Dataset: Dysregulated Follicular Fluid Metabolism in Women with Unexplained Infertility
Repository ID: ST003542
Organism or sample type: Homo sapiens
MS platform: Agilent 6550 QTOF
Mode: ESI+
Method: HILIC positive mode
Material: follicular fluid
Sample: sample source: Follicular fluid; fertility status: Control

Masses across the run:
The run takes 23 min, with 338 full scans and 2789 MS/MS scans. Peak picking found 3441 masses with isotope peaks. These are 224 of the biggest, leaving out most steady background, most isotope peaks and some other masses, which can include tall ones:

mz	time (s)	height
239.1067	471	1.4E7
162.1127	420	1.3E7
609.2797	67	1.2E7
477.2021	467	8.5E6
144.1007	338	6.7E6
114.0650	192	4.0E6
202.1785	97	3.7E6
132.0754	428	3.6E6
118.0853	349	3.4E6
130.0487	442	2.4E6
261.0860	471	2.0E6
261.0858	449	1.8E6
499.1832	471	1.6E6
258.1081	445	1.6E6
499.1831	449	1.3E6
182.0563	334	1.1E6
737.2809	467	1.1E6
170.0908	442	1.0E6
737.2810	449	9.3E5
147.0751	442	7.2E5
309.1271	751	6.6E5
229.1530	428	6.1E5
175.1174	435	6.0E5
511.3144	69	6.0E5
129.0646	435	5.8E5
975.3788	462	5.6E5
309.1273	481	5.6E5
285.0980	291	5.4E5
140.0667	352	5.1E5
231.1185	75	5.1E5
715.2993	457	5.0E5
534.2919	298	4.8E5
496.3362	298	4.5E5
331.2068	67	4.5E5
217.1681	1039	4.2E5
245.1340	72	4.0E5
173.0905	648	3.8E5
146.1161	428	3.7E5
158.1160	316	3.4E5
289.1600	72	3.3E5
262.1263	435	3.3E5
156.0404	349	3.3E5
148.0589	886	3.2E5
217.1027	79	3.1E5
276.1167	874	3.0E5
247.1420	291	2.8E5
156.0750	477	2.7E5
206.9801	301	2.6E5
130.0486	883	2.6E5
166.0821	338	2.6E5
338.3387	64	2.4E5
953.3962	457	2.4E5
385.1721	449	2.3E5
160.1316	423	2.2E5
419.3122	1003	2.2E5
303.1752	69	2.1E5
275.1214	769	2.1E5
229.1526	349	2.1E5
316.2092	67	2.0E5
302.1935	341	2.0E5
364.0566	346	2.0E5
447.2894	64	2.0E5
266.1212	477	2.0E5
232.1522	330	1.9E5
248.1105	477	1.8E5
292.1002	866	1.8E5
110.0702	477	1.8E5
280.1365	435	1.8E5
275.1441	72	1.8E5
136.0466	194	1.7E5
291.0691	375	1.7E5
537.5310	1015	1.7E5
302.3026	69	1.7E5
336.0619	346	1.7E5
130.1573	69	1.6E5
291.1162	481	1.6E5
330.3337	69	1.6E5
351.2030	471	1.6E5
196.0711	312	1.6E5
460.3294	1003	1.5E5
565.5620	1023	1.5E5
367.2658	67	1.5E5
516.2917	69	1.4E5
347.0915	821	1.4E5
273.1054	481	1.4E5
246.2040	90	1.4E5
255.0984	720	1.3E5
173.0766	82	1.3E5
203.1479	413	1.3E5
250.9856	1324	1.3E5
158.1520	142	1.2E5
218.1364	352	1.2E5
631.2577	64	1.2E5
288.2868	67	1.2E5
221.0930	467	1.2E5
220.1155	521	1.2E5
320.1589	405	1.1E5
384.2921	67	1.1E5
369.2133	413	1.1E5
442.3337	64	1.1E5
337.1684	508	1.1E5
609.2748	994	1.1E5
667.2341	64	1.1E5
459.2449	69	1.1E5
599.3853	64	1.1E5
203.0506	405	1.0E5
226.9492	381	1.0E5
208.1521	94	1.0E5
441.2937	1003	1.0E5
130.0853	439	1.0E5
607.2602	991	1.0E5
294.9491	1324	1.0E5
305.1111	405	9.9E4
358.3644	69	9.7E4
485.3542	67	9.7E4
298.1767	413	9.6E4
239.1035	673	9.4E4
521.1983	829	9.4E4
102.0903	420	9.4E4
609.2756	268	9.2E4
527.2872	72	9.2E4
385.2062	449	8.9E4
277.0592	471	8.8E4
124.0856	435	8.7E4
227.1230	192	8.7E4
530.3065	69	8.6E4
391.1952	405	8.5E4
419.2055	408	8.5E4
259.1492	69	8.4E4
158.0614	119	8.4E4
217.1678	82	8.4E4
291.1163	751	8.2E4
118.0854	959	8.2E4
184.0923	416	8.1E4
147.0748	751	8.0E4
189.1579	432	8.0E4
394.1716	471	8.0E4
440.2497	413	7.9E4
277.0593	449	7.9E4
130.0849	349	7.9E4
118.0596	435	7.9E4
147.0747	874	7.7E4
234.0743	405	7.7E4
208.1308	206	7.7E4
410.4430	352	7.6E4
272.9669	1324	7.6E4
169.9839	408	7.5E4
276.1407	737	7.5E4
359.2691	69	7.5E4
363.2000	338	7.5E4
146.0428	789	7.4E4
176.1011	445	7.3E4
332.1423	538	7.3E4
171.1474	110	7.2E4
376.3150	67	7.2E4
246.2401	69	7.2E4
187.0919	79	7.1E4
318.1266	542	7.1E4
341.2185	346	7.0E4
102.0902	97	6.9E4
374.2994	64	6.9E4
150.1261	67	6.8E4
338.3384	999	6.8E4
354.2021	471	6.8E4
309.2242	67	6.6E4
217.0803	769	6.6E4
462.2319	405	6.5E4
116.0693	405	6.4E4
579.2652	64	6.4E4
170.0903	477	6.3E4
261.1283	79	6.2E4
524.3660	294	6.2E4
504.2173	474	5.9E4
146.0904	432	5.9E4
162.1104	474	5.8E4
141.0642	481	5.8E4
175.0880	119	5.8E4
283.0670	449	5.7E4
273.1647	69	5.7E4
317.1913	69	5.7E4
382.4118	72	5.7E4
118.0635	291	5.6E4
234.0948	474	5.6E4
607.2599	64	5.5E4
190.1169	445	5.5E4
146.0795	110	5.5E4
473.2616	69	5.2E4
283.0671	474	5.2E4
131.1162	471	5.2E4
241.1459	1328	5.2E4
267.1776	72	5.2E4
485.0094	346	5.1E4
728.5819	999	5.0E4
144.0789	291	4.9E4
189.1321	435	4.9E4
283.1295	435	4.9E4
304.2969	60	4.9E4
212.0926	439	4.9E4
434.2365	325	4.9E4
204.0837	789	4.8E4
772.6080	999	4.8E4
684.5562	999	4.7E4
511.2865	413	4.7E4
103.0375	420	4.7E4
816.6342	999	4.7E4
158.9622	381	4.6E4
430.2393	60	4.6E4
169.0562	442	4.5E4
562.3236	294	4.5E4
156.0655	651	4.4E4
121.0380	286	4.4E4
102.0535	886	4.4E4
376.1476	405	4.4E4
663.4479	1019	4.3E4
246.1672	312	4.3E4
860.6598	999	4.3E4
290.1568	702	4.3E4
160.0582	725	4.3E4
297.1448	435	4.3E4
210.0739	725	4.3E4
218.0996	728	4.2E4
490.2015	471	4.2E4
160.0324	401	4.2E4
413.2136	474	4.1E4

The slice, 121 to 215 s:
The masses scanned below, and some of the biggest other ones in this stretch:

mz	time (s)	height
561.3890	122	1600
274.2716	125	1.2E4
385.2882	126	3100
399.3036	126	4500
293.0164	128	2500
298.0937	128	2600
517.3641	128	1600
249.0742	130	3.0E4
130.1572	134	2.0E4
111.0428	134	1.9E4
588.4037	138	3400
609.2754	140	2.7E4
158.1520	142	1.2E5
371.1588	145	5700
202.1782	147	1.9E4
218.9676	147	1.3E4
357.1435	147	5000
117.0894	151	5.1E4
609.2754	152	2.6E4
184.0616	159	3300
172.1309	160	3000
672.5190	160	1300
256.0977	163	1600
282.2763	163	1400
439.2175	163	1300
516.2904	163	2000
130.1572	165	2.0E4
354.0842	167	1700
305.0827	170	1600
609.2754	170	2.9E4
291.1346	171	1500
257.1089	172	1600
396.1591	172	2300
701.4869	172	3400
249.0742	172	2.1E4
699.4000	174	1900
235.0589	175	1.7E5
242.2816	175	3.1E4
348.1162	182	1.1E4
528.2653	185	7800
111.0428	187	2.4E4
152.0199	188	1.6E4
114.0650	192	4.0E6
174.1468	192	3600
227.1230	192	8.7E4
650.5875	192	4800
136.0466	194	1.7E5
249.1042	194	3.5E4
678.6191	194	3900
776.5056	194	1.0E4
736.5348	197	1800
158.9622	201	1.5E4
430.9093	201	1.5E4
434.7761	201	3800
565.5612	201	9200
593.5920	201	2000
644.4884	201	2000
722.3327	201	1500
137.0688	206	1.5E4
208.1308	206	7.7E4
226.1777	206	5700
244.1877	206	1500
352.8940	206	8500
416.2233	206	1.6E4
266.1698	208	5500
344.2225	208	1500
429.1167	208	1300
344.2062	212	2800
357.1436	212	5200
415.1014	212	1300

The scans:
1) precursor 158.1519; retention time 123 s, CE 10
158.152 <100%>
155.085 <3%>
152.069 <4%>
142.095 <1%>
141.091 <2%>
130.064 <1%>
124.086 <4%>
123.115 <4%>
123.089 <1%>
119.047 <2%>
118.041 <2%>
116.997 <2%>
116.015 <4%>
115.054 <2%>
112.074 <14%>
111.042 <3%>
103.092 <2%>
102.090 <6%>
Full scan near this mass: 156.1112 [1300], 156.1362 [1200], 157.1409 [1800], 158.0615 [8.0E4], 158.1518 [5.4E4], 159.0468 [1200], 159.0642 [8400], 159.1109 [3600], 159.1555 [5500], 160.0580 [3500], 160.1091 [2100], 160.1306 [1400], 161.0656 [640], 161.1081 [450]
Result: Best ion formula, uncertain: C9H20NO+. This scan alone may not settle the call. The spectrum may be mixed.

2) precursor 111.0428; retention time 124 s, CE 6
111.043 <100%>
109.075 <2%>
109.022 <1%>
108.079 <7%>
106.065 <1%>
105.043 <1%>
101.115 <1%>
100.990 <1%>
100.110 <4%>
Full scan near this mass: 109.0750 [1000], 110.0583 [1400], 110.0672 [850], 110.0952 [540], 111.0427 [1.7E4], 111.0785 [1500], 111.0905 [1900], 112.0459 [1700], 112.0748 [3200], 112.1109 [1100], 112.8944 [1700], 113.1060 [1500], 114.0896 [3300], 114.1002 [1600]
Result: Best ion formula, uncertain: C6H7O2+. May be an in-source fragment.

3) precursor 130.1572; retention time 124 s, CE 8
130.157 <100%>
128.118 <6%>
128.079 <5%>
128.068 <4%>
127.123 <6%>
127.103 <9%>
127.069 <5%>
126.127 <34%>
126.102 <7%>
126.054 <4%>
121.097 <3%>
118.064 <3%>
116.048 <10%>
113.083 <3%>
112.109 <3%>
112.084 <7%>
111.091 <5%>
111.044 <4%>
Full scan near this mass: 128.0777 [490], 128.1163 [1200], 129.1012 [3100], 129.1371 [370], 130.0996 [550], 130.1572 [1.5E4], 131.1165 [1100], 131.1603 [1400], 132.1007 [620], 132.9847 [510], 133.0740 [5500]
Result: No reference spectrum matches. No formula scored well.

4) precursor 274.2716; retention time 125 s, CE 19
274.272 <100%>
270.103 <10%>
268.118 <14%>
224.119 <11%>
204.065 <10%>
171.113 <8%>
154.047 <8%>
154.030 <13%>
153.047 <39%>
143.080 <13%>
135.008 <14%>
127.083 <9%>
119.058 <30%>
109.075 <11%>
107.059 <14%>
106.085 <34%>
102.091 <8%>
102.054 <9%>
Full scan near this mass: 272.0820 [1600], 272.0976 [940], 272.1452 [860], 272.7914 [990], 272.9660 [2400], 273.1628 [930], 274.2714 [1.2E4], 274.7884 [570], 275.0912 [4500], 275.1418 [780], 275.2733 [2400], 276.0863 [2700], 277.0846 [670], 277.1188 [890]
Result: Best ion formula, uncertain: C16H36NO2+. This scan alone may not settle the call. Some main peaks are unassigned, so the spectrum may be mixed.

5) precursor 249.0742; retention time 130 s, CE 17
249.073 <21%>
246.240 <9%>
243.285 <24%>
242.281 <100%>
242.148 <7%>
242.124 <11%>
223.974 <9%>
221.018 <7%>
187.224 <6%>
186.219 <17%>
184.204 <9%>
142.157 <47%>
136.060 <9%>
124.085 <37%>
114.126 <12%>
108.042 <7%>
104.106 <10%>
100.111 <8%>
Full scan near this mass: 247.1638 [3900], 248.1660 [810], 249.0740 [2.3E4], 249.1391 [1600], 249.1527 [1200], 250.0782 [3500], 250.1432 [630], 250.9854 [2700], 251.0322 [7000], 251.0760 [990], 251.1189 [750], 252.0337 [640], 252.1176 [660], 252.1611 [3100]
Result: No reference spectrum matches. No formula scored well. By mass alone: 124.085 C6H10N3+, 104.106 C5H14NO+, 100.111 C6H14N+.

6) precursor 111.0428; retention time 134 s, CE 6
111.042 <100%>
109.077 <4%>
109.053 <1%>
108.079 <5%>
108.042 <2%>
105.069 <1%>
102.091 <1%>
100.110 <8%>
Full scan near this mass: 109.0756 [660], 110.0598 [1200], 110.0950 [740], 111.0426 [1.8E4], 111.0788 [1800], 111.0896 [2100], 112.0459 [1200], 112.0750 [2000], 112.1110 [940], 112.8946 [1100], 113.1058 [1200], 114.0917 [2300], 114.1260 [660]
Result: Best ion formula, uncertain: C6H7O2+. May be an in-source fragment.

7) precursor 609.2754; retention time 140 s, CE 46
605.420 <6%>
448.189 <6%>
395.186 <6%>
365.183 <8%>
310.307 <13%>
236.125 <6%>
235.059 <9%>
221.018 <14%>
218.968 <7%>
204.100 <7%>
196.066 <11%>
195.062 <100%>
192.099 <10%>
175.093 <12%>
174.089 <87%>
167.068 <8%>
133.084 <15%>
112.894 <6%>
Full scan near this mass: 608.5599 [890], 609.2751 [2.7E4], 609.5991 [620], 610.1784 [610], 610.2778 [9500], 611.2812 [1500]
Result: C33H40N2O9, [M+H]+: Reserpine or an isomer (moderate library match). COC(=O)C1C2CC3c4[nH]c5cc(OC)ccc5c4CCN3CC2CC(OC(=O)c2cc(OC)c(OC)c(OC)c2)C1OC.
Annotated peaks:
365.183 C22H25N2O3+
236.125 C13H18NO3+
204.100 C12H14NO2+
195.062 C10H11O4+
192.099 C11H14NO2+
174.089 C11H12NO+

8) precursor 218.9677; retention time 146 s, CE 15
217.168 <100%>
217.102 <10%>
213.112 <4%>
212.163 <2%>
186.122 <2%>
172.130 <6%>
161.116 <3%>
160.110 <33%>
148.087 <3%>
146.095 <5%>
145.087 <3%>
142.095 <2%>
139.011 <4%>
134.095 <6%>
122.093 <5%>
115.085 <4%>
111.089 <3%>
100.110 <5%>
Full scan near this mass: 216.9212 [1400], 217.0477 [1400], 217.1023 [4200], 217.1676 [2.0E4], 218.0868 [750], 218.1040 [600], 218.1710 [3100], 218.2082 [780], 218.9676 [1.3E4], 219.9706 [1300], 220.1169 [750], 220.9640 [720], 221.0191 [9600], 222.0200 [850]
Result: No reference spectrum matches. No formula scored well.

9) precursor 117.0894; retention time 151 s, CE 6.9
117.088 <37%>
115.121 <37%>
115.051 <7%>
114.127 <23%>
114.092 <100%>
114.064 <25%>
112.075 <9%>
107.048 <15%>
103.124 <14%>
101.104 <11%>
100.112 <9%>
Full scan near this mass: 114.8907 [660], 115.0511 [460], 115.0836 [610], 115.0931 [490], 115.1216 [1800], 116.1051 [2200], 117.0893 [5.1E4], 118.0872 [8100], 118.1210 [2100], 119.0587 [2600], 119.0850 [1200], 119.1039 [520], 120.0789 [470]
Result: Best ion formula, uncertain: C6H13O2+. May be an in-source fragment. Some main peaks are unassigned, so the spectrum may be mixed.

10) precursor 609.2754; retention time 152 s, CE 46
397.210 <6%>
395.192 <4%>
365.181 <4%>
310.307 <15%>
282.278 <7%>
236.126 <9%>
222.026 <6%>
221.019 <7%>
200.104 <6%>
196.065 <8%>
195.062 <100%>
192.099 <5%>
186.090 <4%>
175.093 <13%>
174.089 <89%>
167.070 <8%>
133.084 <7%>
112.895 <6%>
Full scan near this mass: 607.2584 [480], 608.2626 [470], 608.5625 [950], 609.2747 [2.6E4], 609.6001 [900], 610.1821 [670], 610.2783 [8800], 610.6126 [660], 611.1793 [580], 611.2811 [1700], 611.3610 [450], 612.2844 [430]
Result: Level 3: C33H40N2O9 | [M+H]+ | Reserpine or isomer | COC(=O)C1C2CC3c4[nH]c5cc(OC)ccc5c4CCN3CC2CC(OC(=O)c2cc(OC)c(OC)c(OC)c2)C1OC. Belongs to Yohimbine alkaloids.
Annotated peaks:
397.210 C23H29N2O4+
236.126 C13H18NO3+
195.062 C10H11O4+
186.090 C12H12NO+
174.089 C11H12NO+
167.070 C9H11O3+

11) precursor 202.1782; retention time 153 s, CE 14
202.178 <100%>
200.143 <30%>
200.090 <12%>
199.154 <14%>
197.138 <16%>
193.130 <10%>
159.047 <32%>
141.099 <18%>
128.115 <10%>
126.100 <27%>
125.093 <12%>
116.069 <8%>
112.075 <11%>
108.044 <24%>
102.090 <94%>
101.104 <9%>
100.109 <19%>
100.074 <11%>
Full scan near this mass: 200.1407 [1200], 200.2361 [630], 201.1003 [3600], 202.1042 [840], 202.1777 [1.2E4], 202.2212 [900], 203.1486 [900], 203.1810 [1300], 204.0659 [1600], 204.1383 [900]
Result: Best ion formula, uncertain: C11H24NO2+.

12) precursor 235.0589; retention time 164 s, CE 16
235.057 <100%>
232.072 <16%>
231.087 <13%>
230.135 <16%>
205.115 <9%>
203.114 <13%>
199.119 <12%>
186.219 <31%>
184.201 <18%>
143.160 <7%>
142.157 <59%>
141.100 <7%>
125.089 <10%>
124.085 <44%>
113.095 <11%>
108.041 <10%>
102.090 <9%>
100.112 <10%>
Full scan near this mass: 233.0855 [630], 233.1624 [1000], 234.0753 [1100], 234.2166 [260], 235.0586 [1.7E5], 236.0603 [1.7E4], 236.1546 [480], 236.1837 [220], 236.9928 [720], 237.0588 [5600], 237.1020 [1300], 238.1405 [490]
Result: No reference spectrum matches. No formula scored well.

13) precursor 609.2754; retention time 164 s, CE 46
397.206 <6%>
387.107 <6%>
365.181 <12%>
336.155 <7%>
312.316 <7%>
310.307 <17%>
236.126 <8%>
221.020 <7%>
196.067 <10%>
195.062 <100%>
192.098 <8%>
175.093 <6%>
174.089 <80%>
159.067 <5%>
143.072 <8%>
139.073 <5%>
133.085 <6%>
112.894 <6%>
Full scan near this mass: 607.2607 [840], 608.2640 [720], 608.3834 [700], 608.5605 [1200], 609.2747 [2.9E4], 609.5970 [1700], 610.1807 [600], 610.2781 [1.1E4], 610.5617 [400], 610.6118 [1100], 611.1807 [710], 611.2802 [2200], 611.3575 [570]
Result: C33H40N2O9, [M+H]+: Reserpine or an isomer (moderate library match). COC(=O)C1C2CC3c4[nH]c5cc(OC)ccc5c4CCN3CC2CC(OC(=O)c2cc(OC)c(OC)c(OC)c2)C1OC. Belongs to Alkaloids and derivatives / Yohimbine alkaloids.
Annotated peaks:
365.181 C19H27NO6+•
336.155 C21H22NO3+
236.126 C13H18NO3+
195.062 C10H11O4+
174.089 C11H12NO+

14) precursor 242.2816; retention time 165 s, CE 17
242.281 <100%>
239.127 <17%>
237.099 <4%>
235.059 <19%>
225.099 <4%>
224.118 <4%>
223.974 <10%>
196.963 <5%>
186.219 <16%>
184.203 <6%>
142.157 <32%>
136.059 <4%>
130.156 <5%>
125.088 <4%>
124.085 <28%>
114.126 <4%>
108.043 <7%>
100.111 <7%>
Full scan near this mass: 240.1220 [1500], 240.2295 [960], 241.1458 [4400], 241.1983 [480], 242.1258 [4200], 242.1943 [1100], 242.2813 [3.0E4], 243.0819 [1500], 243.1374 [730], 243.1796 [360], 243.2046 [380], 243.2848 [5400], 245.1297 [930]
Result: Best ion formula, uncertain: C16H36N+.

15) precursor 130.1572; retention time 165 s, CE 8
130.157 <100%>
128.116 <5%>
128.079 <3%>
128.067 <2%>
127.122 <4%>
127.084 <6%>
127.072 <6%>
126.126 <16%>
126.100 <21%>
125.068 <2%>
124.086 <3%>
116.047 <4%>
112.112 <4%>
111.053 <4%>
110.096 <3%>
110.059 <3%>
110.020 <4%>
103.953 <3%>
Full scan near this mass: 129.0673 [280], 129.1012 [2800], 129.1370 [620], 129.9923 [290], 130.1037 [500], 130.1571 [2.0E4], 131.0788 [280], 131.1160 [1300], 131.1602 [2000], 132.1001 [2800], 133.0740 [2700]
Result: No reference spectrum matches. No formula scored well.

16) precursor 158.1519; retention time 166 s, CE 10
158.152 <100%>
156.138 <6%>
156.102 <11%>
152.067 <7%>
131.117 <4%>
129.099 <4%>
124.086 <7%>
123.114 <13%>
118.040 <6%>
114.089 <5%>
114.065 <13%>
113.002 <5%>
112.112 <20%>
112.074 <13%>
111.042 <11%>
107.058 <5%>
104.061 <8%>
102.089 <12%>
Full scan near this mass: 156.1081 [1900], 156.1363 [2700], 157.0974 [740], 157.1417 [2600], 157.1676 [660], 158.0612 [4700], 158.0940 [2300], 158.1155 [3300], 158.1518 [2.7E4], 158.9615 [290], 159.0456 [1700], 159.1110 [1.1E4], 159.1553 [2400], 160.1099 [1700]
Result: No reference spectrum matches. No formula scored well. Losses from the precursor: H2O + NH3 to 123.114, C4H8 to 102.089. By mass alone: 156.138 C9H18NO+, 112.112 C7H14N+.

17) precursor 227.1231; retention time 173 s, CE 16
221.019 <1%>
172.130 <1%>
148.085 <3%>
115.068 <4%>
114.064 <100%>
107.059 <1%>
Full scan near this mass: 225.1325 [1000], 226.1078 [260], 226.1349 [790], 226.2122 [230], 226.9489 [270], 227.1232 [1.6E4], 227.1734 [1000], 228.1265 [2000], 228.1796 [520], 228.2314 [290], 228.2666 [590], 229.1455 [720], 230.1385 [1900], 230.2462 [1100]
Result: Best ion formula, uncertain: C8H15N6O2+. Estimated probability 0.62.
Annotated peaks:
114.064 C4H8N3O+

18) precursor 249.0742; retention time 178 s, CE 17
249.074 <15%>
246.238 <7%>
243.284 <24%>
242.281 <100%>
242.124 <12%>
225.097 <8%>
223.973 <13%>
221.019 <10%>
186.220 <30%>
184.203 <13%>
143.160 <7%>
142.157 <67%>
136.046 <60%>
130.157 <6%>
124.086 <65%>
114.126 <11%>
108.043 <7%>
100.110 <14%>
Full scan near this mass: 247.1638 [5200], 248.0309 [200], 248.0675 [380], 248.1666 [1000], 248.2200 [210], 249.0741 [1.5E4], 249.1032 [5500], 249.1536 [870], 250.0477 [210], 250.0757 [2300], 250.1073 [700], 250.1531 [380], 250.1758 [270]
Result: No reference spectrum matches. No formula scored well. By mass alone: 124.086 C6H10N3+, 100.110 C6H14N+.

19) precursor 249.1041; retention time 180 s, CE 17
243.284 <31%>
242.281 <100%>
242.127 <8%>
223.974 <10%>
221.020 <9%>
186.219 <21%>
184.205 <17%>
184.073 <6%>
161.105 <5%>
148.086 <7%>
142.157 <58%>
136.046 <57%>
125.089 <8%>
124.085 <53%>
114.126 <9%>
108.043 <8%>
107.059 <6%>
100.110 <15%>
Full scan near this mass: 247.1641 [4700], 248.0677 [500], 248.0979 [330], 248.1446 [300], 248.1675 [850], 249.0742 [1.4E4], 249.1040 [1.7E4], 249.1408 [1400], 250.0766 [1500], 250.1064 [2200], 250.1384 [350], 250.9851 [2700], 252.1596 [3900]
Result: Best ion formula, uncertain: C8H14N6NaO2+. Another ion of the same compound would help confirm this. Some main peaks are unassigned, so the spectrum may be mixed.

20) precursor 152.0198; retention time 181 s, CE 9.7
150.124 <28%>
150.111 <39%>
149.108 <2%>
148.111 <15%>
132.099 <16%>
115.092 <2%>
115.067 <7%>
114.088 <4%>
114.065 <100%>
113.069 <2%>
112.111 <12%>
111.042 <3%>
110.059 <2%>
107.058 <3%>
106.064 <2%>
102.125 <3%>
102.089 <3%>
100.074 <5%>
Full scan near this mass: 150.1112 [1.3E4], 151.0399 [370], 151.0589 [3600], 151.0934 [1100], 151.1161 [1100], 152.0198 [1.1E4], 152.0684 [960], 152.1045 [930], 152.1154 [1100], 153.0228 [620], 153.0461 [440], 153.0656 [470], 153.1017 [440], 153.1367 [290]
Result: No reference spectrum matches. No formula scored well.

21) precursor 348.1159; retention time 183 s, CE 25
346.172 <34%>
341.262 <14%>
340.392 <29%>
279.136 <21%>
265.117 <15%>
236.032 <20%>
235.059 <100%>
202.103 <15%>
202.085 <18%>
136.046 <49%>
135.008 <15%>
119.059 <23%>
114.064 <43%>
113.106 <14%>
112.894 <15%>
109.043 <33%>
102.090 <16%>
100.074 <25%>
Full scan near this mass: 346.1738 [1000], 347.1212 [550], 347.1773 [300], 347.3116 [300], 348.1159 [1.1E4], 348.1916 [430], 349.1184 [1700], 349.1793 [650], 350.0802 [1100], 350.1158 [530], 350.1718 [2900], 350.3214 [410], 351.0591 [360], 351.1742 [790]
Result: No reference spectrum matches. No formula scored well. By mass alone: 119.059 C7H7N2+, 113.106 C6H13N2+.

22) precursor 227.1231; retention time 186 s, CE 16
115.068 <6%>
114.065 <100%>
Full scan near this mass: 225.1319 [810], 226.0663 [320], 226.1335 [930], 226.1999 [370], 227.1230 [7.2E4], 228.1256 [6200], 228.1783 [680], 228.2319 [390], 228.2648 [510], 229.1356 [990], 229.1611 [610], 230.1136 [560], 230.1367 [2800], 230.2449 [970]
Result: The ion is C8H15N6O2+. Estimated probability 0.97.
Annotated peaks:
114.065 C4H8N3O+

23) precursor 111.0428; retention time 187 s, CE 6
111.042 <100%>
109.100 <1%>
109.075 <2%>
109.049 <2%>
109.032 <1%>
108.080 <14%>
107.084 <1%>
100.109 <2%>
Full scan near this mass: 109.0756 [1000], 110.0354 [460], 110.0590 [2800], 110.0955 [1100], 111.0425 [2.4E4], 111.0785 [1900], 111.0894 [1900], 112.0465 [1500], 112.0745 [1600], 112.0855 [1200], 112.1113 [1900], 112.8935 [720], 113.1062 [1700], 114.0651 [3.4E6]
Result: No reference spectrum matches. No formula scored well.

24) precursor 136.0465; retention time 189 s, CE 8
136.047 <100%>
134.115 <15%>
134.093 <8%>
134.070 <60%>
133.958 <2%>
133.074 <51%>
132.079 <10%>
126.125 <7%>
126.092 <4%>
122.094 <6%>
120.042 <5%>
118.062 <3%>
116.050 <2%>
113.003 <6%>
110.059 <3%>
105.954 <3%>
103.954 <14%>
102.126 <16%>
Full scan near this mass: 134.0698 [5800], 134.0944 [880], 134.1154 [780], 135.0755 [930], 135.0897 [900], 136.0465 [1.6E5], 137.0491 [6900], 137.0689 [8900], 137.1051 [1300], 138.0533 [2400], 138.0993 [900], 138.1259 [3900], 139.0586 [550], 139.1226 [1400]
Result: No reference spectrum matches. No formula scored well.

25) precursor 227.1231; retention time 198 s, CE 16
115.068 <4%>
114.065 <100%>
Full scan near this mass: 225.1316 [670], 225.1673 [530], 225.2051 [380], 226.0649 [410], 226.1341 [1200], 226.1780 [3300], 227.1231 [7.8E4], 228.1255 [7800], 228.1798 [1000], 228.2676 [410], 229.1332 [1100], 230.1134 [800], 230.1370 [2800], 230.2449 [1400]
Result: The ion is C8H15N6O2+. Estimated probability 0.97.
Annotated peaks:
114.065 C4H8N3O+

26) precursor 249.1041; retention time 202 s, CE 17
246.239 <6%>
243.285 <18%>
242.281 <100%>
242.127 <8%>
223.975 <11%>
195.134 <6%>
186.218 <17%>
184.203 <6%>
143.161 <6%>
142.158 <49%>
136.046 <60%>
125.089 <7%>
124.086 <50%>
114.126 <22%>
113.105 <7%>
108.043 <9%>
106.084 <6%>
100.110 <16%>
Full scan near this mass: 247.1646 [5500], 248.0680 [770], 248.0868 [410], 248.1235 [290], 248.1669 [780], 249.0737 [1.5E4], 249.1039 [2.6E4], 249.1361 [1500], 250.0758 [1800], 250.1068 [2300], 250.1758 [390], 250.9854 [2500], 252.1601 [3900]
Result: Best ion formula, uncertain: C8H14N6NaO2+. Some main peaks are unassigned, so the spectrum may be mixed.

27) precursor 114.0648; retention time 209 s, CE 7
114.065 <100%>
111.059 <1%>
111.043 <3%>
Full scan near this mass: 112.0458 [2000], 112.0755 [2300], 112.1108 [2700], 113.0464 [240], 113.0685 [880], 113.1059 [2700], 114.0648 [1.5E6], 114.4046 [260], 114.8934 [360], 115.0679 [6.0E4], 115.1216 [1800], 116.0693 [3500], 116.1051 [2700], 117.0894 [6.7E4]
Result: The ion is C4H8N3O+. May be an in-source fragment.

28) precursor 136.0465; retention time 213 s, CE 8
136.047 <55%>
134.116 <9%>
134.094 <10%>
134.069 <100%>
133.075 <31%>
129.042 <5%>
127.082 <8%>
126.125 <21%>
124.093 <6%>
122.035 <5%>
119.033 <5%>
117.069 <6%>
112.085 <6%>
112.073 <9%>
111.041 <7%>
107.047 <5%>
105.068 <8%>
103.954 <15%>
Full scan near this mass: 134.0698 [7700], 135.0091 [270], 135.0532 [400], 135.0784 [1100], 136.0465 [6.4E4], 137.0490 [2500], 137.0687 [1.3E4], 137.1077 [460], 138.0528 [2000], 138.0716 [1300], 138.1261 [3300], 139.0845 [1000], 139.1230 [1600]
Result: Appears at about the same time as scan 27, and together they fit one molecule, C4H7N3O, as [M+H]+ there and [M+Na]+ here. Going by this scan only: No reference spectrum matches. No formula scored well.

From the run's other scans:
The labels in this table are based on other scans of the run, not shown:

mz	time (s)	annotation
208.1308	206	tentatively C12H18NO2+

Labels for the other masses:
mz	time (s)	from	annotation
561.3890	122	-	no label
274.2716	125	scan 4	tentatively C16H36NO2+ (the spectrum may be mixed)
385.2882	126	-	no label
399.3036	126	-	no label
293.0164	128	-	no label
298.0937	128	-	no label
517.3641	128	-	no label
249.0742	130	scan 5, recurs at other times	no label (perhaps background, or a peak's tail)
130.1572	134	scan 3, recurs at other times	no label (perhaps background, or a peak's tail)
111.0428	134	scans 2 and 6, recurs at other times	tentatively C6H7O2+ (perhaps background, or a peak's tail)
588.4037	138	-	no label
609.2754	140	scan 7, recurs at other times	tentatively Reserpine or an isomer, C33H40N2O9 [M+H]+, often an added standard (perhaps background, or a peak's tail)
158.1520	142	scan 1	tentatively C9H20NO+ (the spectrum may be mixed)
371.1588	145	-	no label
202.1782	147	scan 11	tentatively C11H24NO2+
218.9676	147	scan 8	no label
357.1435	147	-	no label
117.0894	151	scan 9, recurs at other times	tentatively C6H13O2+ (the spectrum may be mixed) (perhaps background, or a peak's tail)
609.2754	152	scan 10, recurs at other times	tentatively Reserpine or an isomer, C33H40N2O9 [M+H]+, often an added standard (perhaps background, or a peak's tail)
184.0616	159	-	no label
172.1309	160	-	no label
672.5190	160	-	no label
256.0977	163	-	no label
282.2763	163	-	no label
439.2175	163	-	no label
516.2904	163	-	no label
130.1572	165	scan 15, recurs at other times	no label (perhaps background, or a peak's tail)
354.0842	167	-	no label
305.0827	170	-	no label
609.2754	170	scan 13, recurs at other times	tentatively Reserpine or an isomer, C33H40N2O9 [M+H]+, often an added standard (perhaps background, or a peak's tail)
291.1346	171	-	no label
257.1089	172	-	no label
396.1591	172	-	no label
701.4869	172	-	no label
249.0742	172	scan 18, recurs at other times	no label (perhaps background, or a peak's tail)
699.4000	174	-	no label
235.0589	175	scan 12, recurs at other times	no label (perhaps background, or a peak's tail)
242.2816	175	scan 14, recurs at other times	tentatively C16H36N+ (perhaps background, or a peak's tail)
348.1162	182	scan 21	no label
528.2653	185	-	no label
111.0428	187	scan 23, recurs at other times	no label (perhaps background, or a peak's tail)
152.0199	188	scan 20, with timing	probably [M+K]+ of the molecule that gives 114.0650 (C4H7N3O)
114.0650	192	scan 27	probably C4H8N3O+, which with 136.0466, 152.0199, 227.1230 and 249.1042 fits [M+H]+ of C4H7N3O
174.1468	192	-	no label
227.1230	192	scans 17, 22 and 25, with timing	probably [2M+H]+ of the molecule that gives 114.0650 (C4H7N3O)
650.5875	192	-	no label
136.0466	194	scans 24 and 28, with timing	probably [M+Na]+ of the molecule that gives 114.0650 (C4H7N3O)
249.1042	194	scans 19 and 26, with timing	probably [2M+Na]+ of the molecule that gives 114.0650 (C4H7N3O)
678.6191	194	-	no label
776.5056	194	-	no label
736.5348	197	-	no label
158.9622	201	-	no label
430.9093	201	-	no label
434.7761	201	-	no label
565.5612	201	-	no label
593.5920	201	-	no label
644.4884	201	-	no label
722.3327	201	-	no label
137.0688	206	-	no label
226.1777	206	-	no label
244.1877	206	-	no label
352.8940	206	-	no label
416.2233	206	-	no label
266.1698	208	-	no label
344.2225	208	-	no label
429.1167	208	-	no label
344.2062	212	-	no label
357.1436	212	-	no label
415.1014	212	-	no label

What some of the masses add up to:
- At 192 s, 5 masses probably come from one molecule, C4H7N3O: 114.0650 [M+H]+, 136.0466 [M+Na]+, 152.0199 [M+K]+, 227.1230 [2M+H]+ and 249.1042 [2M+Na]+.